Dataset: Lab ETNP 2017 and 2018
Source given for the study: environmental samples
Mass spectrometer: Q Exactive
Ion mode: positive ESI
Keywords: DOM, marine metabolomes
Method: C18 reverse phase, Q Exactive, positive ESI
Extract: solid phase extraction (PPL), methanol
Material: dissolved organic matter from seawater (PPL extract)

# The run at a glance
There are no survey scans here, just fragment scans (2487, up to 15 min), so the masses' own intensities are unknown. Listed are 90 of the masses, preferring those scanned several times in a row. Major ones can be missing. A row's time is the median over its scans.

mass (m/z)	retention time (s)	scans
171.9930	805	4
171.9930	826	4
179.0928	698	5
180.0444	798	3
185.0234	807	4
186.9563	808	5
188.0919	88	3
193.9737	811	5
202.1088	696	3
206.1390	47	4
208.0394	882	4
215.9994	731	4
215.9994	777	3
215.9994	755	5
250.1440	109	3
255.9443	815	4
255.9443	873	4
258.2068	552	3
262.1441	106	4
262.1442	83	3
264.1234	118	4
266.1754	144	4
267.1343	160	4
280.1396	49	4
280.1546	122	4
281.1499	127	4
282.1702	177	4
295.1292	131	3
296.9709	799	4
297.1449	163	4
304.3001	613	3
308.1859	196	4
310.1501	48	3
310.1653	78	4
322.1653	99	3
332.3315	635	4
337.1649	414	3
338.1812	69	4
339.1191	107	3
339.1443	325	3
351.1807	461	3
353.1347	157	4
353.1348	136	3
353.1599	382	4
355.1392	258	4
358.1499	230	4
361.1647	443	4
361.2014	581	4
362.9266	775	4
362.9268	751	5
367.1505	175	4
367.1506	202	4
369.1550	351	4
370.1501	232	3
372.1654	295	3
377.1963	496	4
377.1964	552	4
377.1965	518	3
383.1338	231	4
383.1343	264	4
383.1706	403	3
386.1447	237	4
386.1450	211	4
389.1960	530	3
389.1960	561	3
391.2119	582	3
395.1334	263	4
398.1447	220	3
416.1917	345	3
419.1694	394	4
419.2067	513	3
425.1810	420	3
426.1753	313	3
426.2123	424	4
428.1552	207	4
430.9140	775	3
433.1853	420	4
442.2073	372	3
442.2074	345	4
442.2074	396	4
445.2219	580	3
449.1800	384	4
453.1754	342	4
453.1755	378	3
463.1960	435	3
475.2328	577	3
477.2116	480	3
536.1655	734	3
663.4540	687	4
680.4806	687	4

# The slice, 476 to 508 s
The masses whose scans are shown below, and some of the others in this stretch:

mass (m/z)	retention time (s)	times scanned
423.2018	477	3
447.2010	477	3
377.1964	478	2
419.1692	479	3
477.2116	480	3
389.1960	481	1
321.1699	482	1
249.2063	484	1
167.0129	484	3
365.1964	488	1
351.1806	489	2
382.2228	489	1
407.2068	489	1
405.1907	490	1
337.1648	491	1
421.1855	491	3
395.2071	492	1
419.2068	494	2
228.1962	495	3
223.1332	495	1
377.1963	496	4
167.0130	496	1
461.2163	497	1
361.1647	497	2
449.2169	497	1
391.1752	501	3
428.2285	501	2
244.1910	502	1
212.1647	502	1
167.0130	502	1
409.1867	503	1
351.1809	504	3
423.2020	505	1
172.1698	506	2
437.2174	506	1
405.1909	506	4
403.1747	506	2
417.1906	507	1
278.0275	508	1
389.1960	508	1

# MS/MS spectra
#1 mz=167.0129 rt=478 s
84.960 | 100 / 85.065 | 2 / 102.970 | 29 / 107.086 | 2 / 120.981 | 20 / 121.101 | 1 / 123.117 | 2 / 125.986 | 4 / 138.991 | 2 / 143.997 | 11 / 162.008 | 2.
Likely inorganic or metal-containing ion.

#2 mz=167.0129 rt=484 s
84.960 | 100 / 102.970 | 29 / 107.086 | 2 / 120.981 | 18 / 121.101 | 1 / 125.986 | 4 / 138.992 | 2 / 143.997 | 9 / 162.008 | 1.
Likely inorganic or metal-containing ion.

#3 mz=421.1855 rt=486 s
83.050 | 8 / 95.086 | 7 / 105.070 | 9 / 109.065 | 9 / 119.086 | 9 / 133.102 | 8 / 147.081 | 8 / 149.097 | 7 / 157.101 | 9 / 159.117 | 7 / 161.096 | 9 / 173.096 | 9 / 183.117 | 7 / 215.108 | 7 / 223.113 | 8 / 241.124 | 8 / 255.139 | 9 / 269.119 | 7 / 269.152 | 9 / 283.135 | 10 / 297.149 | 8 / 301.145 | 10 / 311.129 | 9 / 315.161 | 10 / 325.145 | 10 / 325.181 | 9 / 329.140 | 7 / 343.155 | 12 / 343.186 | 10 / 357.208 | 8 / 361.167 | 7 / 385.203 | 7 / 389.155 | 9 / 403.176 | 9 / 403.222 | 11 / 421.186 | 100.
Likely formula C22H28O8 ([M+H]+, ion C22H29O8+).
Peak formulas, by exact mass: m/z 421.186 C22H29O8+ precursor; m/z 403.176 C22H27O7+ loss of H2O; m/z 343.155 C20H23O5+ loss of C2H6O3; m/z 325.181 C21H25O3+ loss of CH4O5; m/z 325.145 C20H21O4+; m/z 311.129 C19H19O4+; m/z 297.149 C19H21O3+; m/z 255.139 C17H19O2+; m/z 223.113 C16H15O+; m/z 215.108 C14H15O2+; m/z 183.117 C14H15+; m/z 173.096 C12H13O+; m/z 161.096 C11H13O+; m/z 159.117 C12H15+; m/z 157.101 C12H13+; m/z 149.097 C10H13O+; m/z 147.081 C10H11O+; m/z 133.102 C10H13+; m/z 119.086 C9H11+; m/z 109.065 C7H9O+; m/z 105.070 C8H9+; m/z 95.086 C7H11+; m/z 83.050 C5H7O+

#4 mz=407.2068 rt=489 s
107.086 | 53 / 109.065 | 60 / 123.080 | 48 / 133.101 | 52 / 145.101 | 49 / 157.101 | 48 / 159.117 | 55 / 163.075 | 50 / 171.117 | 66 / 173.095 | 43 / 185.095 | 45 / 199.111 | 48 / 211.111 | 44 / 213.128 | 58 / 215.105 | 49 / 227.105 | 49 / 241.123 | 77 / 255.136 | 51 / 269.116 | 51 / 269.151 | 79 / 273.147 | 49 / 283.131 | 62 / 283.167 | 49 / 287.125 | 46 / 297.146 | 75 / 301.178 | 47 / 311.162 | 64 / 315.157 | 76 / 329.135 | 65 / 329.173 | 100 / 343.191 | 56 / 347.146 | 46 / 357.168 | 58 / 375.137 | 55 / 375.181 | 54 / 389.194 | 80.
The ion is C22H31O7+. A better scan would help confirm this.

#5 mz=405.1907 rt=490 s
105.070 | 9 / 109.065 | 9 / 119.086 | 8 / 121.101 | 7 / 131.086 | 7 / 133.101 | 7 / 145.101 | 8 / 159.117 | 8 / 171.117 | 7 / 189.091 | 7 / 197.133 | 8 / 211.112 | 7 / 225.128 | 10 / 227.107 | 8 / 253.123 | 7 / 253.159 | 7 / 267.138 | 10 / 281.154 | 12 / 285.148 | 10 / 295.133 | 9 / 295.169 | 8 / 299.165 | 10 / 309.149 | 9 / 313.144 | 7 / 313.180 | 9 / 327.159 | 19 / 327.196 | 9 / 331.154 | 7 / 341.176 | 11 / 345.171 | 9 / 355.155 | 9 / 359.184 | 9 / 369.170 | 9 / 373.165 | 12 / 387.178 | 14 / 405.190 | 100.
Likely formula C22H28O7 ([M+H]+, ion C22H29O7+).
Peak formulas, by exact mass: m/z 405.190 C22H29O7+ precursor; m/z 373.165 C21H25O6+ loss of CH4O; m/z 369.170 C22H25O5+ loss of 2 H2O; m/z 359.184 C21H27O5+ loss of CH2O2; m/z 355.155 C21H23O5+; m/z 345.171 C20H25O5+ loss of C2H4O2; m/z 341.176 C21H25O4+ loss of CH2O2 + H2O; m/z 331.154 C19H23O5+ loss of C3H6O2; m/z 327.196 C21H27O3+ loss of CH2O4; m/z 327.159 C20H23O4+ loss of C2H6O3; m/z 313.180 C20H25O3+ loss of C2H4O4; m/z 313.144 C19H21O4+ loss of C3H8O3; m/z 309.149 C20H21O3+; m/z 299.165 C19H23O3+; m/z 295.169 C20H23O2+; m/z 295.133 C19H19O3+; m/z 285.148 C18H21O3+; m/z 281.154 C19H21O2+; m/z 267.138 C18H19O2+; m/z 253.159 C18H21O+; m/z 253.123 C17H17O2+; m/z 227.107 C15H15O2+; m/z 225.128 C16H17O+; m/z 211.112 C15H15O+; m/z 197.133 C15H17+; m/z 189.091 C12H13O2+; m/z 171.117 C13H15+; m/z 159.117 C12H15+; m/z 145.101 C11H13+; m/z 133.101 C10H13+; m/z 131.086 C10H11+; m/z 121.101 C9H13+; m/z 119.086 C9H11+; m/z 109.065 C7H9O+; m/z 105.070 C8H9+

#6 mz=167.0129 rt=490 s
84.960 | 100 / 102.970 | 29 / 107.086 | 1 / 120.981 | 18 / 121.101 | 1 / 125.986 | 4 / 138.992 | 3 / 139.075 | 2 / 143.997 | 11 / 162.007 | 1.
Likely inorganic or metal-containing ion.

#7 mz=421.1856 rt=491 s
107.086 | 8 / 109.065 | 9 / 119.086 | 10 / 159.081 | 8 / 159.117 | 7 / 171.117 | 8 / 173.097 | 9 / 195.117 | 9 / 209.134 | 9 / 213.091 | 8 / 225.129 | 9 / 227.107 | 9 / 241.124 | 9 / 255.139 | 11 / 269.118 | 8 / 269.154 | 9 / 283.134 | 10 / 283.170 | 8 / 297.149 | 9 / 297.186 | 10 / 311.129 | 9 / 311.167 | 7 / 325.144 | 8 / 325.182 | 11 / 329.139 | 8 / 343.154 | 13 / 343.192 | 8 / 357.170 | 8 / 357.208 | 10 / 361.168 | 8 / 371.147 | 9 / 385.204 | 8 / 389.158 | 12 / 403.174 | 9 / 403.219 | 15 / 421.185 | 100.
Likely formula C22H28O8 ([M+H]+, ion C22H29O8+).
Ranked candidates for C22H28O8 [M+H]+: COC(=O)C(CC=O)C1(C)CCC2C(=O)OC(c3ccoc3)CC2(C)C1C(=O)OC (15%); COC1=C(OC)C(=O)C2(C)C(C1)CC1OC(=O)CC3C(CO)=C(OC)C(=O)C2C13C (14%); none of these (71%)
Peak formulas, by exact mass: m/z 421.185 C22H29O8+ precursor; m/z 357.170 C21H25O5+ loss of CH2O2 + H2O; m/z 343.154 C20H23O5+ loss of C2H6O3; m/z 329.139 C19H21O5+ loss of C3H8O3; m/z 325.144 C20H21O4+; m/z 311.129 C19H19O4+; m/z 297.186 C20H25O2+; m/z 297.149 C19H21O3+; m/z 283.170 C19H23O2+; m/z 283.134 C18H19O3+; m/z 269.154 C18H21O2+; m/z 269.118 C17H17O3+; m/z 241.124 C16H17O2+; m/z 227.107 C15H15O2+; m/z 225.129 C16H17O+; m/z 213.091 C14H13O2+; m/z 209.134 C16H17+; m/z 195.117 C15H15+; m/z 173.097 C12H13O+; m/z 171.117 C13H15+; m/z 159.117 C12H15+; m/z 159.081 C11H11O+; m/z 119.086 C9H11+; m/z 109.065 C7H9O+; m/z 107.086 C8H11+

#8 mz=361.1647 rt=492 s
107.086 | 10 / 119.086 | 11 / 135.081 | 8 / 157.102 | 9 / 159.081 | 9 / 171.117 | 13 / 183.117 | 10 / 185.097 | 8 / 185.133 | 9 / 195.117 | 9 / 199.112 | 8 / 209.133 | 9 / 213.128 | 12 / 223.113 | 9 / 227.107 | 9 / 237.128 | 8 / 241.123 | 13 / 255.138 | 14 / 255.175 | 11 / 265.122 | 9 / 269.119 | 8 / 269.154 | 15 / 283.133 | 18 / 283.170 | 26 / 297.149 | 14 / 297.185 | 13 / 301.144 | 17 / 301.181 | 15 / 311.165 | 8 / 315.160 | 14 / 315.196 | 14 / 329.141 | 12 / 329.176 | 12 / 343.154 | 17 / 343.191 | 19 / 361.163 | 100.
Likely formula C20H24O6 ([M+H]+, ion C20H25O6+).
Peak formulas, by exact mass: m/z 361.163 C20H25O6+ precursor; m/z 343.154 C20H23O5+ loss of H2O; m/z 315.160 C19H23O4+ loss of CH2O2; m/z 301.144 C18H21O4+ loss of C2H4O2; m/z 297.149 C19H21O3+ loss of CH2O2 + H2O; m/z 283.170 C19H23O2+ loss of CH2O4; m/z 283.133 C18H19O3+ loss of C2H6O3; m/z 269.154 C18H21O2+ loss of C2H4O4; m/z 265.122 C18H17O2+; m/z 255.175 C18H23O+; m/z 255.138 C17H19O2+; m/z 241.123 C16H17O2+; m/z 237.128 C17H17O+; m/z 227.107 C15H15O2+; m/z 223.113 C16H15O+; m/z 213.128 C15H17O+; m/z 209.133 C16H17+; m/z 199.112 C14H15O+; m/z 195.117 C15H15+; m/z 185.133 C14H17+; m/z 185.097 C13H13O+; m/z 183.117 C14H15+; m/z 171.117 C13H15+; m/z 159.081 C11H11O+; m/z 157.102 C12H13+; m/z 135.081 C9H11O+; m/z 119.086 C9H11+; m/z 107.086 C8H11+

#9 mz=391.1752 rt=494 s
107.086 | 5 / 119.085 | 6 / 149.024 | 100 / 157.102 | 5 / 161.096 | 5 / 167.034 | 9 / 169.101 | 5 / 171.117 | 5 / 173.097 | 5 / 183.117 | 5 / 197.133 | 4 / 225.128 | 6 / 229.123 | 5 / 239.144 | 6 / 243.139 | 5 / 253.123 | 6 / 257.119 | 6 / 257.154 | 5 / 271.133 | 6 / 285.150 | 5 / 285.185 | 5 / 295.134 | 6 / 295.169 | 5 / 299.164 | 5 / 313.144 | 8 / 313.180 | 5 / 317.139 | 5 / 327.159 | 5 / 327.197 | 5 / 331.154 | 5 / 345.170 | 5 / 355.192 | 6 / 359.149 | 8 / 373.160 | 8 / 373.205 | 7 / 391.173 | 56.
Fragments with one fitting formula: 171.117 C13H15+, 119.085 C9H11+, 107.086 C8H11+. Formula: undetermined. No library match.

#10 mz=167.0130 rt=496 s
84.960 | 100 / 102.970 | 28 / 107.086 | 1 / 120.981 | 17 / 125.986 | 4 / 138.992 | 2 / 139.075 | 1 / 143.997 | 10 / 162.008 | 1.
Likely inorganic or metal-containing ion.

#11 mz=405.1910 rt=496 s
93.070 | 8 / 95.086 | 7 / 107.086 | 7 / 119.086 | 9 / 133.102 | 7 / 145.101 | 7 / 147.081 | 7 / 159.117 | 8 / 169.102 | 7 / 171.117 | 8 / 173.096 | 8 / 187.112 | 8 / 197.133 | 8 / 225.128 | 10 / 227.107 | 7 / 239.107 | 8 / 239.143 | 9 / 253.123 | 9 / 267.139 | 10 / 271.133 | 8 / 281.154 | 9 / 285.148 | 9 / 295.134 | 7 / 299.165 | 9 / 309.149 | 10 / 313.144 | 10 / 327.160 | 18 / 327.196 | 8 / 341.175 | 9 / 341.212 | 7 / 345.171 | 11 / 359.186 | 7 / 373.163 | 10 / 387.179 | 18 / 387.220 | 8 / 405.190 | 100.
The ion is C22H29O7+.
Peak formulas, by exact mass: m/z 405.190 C22H29O7+ precursor; m/z 359.186 C21H27O5+ loss of CH2O2; m/z 345.171 C20H25O5+ loss of C2H4O2; m/z 341.175 C21H25O4+ loss of CH2O2 + H2O; m/z 327.196 C21H27O3+ loss of CH2O4; m/z 327.160 C20H23O4+ loss of C2H6O3; m/z 313.144 C19H21O4+ loss of C3H8O3; m/z 309.149 C20H21O3+; m/z 299.165 C19H23O3+; m/z 295.134 C19H19O3+; m/z 285.148 C18H21O3+; m/z 281.154 C19H21O2+; m/z 271.133 C17H19O3+; m/z 267.139 C18H19O2+; m/z 253.123 C17H17O2+; m/z 239.143 C17H19O+; m/z 239.107 C16H15O2+; m/z 227.107 C15H15O2+; m/z 225.128 C16H17O+; m/z 197.133 C15H17+; m/z 187.112 C13H15O+; m/z 173.096 C12H13O+; m/z 171.117 C13H15+; m/z 169.102 C13H13+; m/z 159.117 C12H15+; m/z 147.081 C10H11O+; m/z 145.101 C11H13+; m/z 133.102 C10H13+; m/z 119.086 C9H11+; m/z 107.086 C8H11+; m/z 95.086 C7H11+; m/z 93.070 C7H9+

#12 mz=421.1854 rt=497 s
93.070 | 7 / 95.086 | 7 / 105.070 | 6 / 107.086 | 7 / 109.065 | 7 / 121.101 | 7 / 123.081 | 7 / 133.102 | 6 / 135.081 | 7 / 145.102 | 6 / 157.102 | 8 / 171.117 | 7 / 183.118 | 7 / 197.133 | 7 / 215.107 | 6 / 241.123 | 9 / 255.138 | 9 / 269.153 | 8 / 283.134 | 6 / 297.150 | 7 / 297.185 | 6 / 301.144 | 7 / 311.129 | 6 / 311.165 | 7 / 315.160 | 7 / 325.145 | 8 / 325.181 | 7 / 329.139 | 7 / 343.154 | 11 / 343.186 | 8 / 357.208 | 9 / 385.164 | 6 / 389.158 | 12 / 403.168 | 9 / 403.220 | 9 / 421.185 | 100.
Likely formula C22H28O8 ([M+H]+, ion C22H29O8+).
Peak formulas, by exact mass: m/z 421.185 C22H29O8+ precursor; m/z 385.164 C22H25O6+ loss of 2 H2O; m/z 343.154 C20H23O5+ loss of C2H6O3; m/z 329.139 C19H21O5+ loss of C3H8O3; m/z 325.181 C21H25O3+ loss of CH4O5; m/z 325.145 C20H21O4+; m/z 315.160 C19H23O4+; m/z 311.165 C20H23O3+; m/z 311.129 C19H19O4+; m/z 301.144 C18H21O4+; m/z 297.185 C20H25O2+; m/z 297.150 C19H21O3+; m/z 283.134 C18H19O3+; m/z 269.153 C18H21O2+; m/z 255.138 C17H19O2+; m/z 241.123 C16H17O2+; m/z 215.107 C14H15O2+; m/z 197.133 C15H17+; m/z 183.118 C14H15+; m/z 171.117 C13H15+; m/z 157.102 C12H13+; m/z 145.102 C11H13+; m/z 135.081 C9H11O+; m/z 133.102 C10H13+; m/z 123.081 C8H11O+; m/z 121.101 C9H13+; m/z 109.065 C7H9O+; m/z 107.086 C8H11+; m/z 105.070 C8H9+; m/z 95.086 C7H11+; m/z 93.070 C7H9+

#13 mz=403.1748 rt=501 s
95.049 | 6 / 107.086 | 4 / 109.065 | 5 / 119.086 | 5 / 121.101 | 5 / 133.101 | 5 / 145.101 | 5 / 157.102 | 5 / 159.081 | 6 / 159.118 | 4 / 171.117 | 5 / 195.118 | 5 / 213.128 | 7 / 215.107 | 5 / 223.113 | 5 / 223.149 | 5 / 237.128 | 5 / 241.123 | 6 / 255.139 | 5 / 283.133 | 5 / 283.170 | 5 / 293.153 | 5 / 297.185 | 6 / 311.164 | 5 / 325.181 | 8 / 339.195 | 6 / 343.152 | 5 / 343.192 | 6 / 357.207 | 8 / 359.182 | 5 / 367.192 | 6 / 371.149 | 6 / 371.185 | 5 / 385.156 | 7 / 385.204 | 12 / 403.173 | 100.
Tentative composition C22H27O7+. A better scan would help confirm this.
Peak formulas, by exact mass: m/z 403.173 C22H27O7+ precursor; m/z 371.149 C21H23O6+ loss of CH4O; m/z 325.181 C21H25O3+ loss of CH2O4; m/z 311.164 C20H23O3+ loss of C2H4O4; m/z 297.185 C20H25O2+; m/z 293.153 C20H21O2+; m/z 283.170 C19H23O2+; m/z 283.133 C18H19O3+; m/z 255.139 C17H19O2+; m/z 241.123 C16H17O2+; m/z 237.128 C17H17O+; m/z 223.149 C17H19+; m/z 223.113 C16H15O+; m/z 215.107 C14H15O2+; m/z 213.128 C15H17O+; m/z 195.118 C15H15+; m/z 171.117 C13H15+; m/z 159.118 C12H15+; m/z 159.081 C11H11O+; m/z 157.102 C12H13+; m/z 145.101 C11H13+; m/z 133.101 C10H13+; m/z 121.101 C9H13+; m/z 119.086 C9H11+; m/z 109.065 C7H9O+; m/z 107.086 C8H11+; m/z 95.049 C6H7O+

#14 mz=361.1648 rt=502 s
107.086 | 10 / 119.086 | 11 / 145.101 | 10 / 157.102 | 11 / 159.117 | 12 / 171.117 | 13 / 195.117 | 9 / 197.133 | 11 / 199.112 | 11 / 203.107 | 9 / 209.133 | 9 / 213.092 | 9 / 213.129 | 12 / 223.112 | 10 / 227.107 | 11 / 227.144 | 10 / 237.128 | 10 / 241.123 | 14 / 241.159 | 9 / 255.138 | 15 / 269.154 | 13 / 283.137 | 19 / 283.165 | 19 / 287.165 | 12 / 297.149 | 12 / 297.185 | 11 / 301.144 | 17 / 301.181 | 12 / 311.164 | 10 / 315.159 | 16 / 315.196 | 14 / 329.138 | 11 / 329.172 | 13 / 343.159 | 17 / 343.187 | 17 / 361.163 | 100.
Likely formula C20H24O6 ([M+H]+, ion C20H25O6+).
Peak formulas, by exact mass: m/z 361.163 C20H25O6+ precursor; m/z 329.138 C19H21O5+ loss of CH4O; m/z 315.159 C19H23O4+ loss of CH2O2; m/z 301.144 C18H21O4+ loss of C2H4O2; m/z 297.149 C19H21O3+ loss of CH2O2 + H2O; m/z 287.165 C18H23O3+ loss of C2H2O3; m/z 269.154 C18H21O2+ loss of C2H4O4; m/z 255.138 C17H19O2+; m/z 241.159 C17H21O+; m/z 241.123 C16H17O2+; m/z 237.128 C17H17O+; m/z 227.144 C16H19O+; m/z 227.107 C15H15O2+; m/z 223.112 C16H15O+; m/z 213.129 C15H17O+; m/z 213.092 C14H13O2+; m/z 209.133 C16H17+; m/z 203.107 C13H15O2+; m/z 199.112 C14H15O+; m/z 197.133 C15H17+; m/z 195.117 C15H15+; m/z 171.117 C13H15+; m/z 159.117 C12H15+; m/z 157.102 C12H13+; m/z 145.101 C11H13+; m/z 119.086 C9H11+; m/z 107.086 C8H11+

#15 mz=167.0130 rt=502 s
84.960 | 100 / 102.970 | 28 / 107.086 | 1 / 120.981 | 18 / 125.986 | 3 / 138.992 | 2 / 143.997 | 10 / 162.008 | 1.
Likely inorganic or metal-containing ion.

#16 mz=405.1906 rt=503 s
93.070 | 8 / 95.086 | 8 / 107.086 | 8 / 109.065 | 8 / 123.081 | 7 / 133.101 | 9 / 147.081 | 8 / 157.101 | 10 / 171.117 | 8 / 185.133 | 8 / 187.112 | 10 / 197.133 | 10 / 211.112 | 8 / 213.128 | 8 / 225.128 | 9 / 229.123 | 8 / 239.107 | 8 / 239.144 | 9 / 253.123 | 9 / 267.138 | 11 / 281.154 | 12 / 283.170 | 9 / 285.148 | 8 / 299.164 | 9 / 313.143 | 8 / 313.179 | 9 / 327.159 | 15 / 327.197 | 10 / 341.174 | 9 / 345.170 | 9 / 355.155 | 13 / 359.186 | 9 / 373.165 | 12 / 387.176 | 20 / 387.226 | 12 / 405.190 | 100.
Likely formula C22H28O7 ([M+H]+, ion C22H29O7+).
Peak formulas, by exact mass: m/z 405.190 C22H29O7+ precursor; m/z 373.165 C21H25O6+ loss of CH4O; m/z 359.186 C21H27O5+ loss of CH2O2; m/z 355.155 C21H23O5+; m/z 345.170 C20H25O5+ loss of C2H4O2; m/z 341.174 C21H25O4+ loss of CH2O2 + H2O; m/z 327.197 C21H27O3+ loss of CH2O4; m/z 327.159 C20H23O4+ loss of C2H6O3; m/z 313.179 C20H25O3+ loss of C2H4O4; m/z 313.143 C19H21O4+ loss of C3H8O3; m/z 299.164 C19H23O3+; m/z 285.148 C18H21O3+; m/z 283.170 C19H23O2+; m/z 281.154 C19H21O2+; m/z 267.138 C18H19O2+; m/z 253.123 C17H17O2+; m/z 239.144 C17H19O+; m/z 239.107 C16H15O2+; m/z 229.123 C15H17O2+; m/z 225.128 C16H17O+; m/z 213.128 C15H17O+; m/z 211.112 C15H15O+; m/z 197.133 C15H17+; m/z 187.112 C13H15O+; m/z 185.133 C14H17+; m/z 171.117 C13H15+; m/z 157.101 C12H13+; m/z 147.081 C10H11O+; m/z 133.101 C10H13+; m/z 123.081 C8H11O+; m/z 109.065 C7H9O+; m/z 107.086 C8H11+; m/z 95.086 C7H11+; m/z 93.070 C7H9+

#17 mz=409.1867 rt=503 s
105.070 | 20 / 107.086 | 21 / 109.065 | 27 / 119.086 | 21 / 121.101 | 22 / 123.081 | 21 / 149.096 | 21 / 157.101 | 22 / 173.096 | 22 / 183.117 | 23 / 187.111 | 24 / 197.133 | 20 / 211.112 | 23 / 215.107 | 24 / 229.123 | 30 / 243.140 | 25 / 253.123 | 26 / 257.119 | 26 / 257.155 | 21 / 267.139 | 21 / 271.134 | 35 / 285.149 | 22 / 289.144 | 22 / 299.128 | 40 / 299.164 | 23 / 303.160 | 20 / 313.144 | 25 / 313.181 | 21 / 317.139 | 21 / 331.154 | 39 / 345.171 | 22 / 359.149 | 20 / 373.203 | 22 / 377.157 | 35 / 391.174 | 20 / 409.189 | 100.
Probably not a sample metabolite as such: calcium adduct ion, CaC17H36NO5Cl+.

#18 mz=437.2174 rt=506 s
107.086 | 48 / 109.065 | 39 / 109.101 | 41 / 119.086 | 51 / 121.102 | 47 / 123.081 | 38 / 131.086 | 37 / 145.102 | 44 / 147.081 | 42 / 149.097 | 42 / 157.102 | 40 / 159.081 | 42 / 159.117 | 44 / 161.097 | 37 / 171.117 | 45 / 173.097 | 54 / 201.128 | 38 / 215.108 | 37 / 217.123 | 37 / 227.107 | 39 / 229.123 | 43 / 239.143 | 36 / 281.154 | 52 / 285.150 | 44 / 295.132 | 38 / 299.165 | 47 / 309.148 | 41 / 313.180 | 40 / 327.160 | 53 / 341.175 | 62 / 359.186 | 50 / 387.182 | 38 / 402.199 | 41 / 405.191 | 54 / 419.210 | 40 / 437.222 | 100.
Likely formula C23H32O8 ([M+H]+, ion C23H33O8+).
Peak formulas, by exact mass: m/z 437.222 C23H33O8+ precursor; m/z 405.191 C22H29O7+ loss of CH4O; m/z 387.182 C22H27O6+; m/z 359.186 C21H27O5+ loss of C2H6O3; m/z 341.175 C21H25O4+; m/z 327.160 C20H23O4+; m/z 313.180 C20H25O3+; m/z 309.148 C20H21O3+; m/z 299.165 C19H23O3+; m/z 285.150 C18H21O3+; m/z 239.143 C17H19O+; m/z 229.123 C15H17O2+; m/z 227.107 C15H15O2+; m/z 217.123 C14H17O2+; m/z 215.108 C14H15O2+; m/z 201.128 C14H17O+; m/z 173.097 C12H13O+; m/z 171.117 C13H15+; m/z 161.097 C11H13O+; m/z 159.117 C12H15+; m/z 159.081 C11H11O+; m/z 157.102 C12H13+; m/z 149.097 C10H13O+; m/z 147.081 C10H11O+; m/z 145.102 C11H13+; m/z 131.086 C10H11+; m/z 123.081 C8H11O+; m/z 121.102 C9H13+; m/z 119.086 C9H11+; m/z 109.101 C8H13+; m/z 109.065 C7H9O+; m/z 107.086 C8H11+

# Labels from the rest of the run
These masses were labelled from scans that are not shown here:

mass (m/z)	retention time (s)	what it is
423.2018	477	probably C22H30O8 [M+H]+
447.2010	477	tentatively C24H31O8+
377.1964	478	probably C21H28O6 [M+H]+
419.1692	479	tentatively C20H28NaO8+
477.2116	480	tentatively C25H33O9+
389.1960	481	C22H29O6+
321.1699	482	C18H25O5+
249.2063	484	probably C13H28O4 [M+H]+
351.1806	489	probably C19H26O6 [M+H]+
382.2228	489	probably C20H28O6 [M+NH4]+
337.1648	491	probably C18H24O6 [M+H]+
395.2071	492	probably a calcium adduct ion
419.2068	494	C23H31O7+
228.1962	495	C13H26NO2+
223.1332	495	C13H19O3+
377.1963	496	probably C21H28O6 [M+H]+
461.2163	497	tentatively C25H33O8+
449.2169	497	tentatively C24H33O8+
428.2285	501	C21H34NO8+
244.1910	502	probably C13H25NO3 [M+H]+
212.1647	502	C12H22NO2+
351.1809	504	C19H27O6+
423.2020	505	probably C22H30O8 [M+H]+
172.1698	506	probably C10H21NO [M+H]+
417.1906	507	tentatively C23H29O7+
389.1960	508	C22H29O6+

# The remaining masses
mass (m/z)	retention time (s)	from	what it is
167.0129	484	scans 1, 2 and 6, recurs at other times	probably an inorganic or metal-containing ion (perhaps background, or a peak's tail)
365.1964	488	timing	probably [M+H]+ of the molecule that gives 382.2228 (C20H28O6)
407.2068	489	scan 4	probably C22H31O7+
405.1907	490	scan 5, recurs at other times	probably C22H28O7 [M+H]+ (perhaps background, or a peak's tail)
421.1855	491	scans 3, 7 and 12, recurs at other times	probably C22H28O8 [M+H]+ (perhaps background, or a peak's tail)
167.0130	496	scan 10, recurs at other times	probably an inorganic or metal-containing ion (perhaps background, or a peak's tail)
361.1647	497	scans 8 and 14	probably C20H24O6 [M+H]+
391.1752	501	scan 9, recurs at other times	unassigned (perhaps background, or a peak's tail)
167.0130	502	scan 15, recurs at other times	probably an inorganic or metal-containing ion (perhaps background, or a peak's tail)
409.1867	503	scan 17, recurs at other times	probably a calcium adduct ion (perhaps background, or a peak's tail)
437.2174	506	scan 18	probably C23H32O8 [M+H]+
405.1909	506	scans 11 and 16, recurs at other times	probably C22H28O7 [M+H]+ (perhaps background, or a peak's tail)
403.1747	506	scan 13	tentatively C22H27O7+
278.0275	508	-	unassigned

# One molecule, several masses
- At 489 s, 2 masses probably come from one molecule, C20H28O6: 382.2228 [M+NH4]+ and 365.1964 [M+H]+.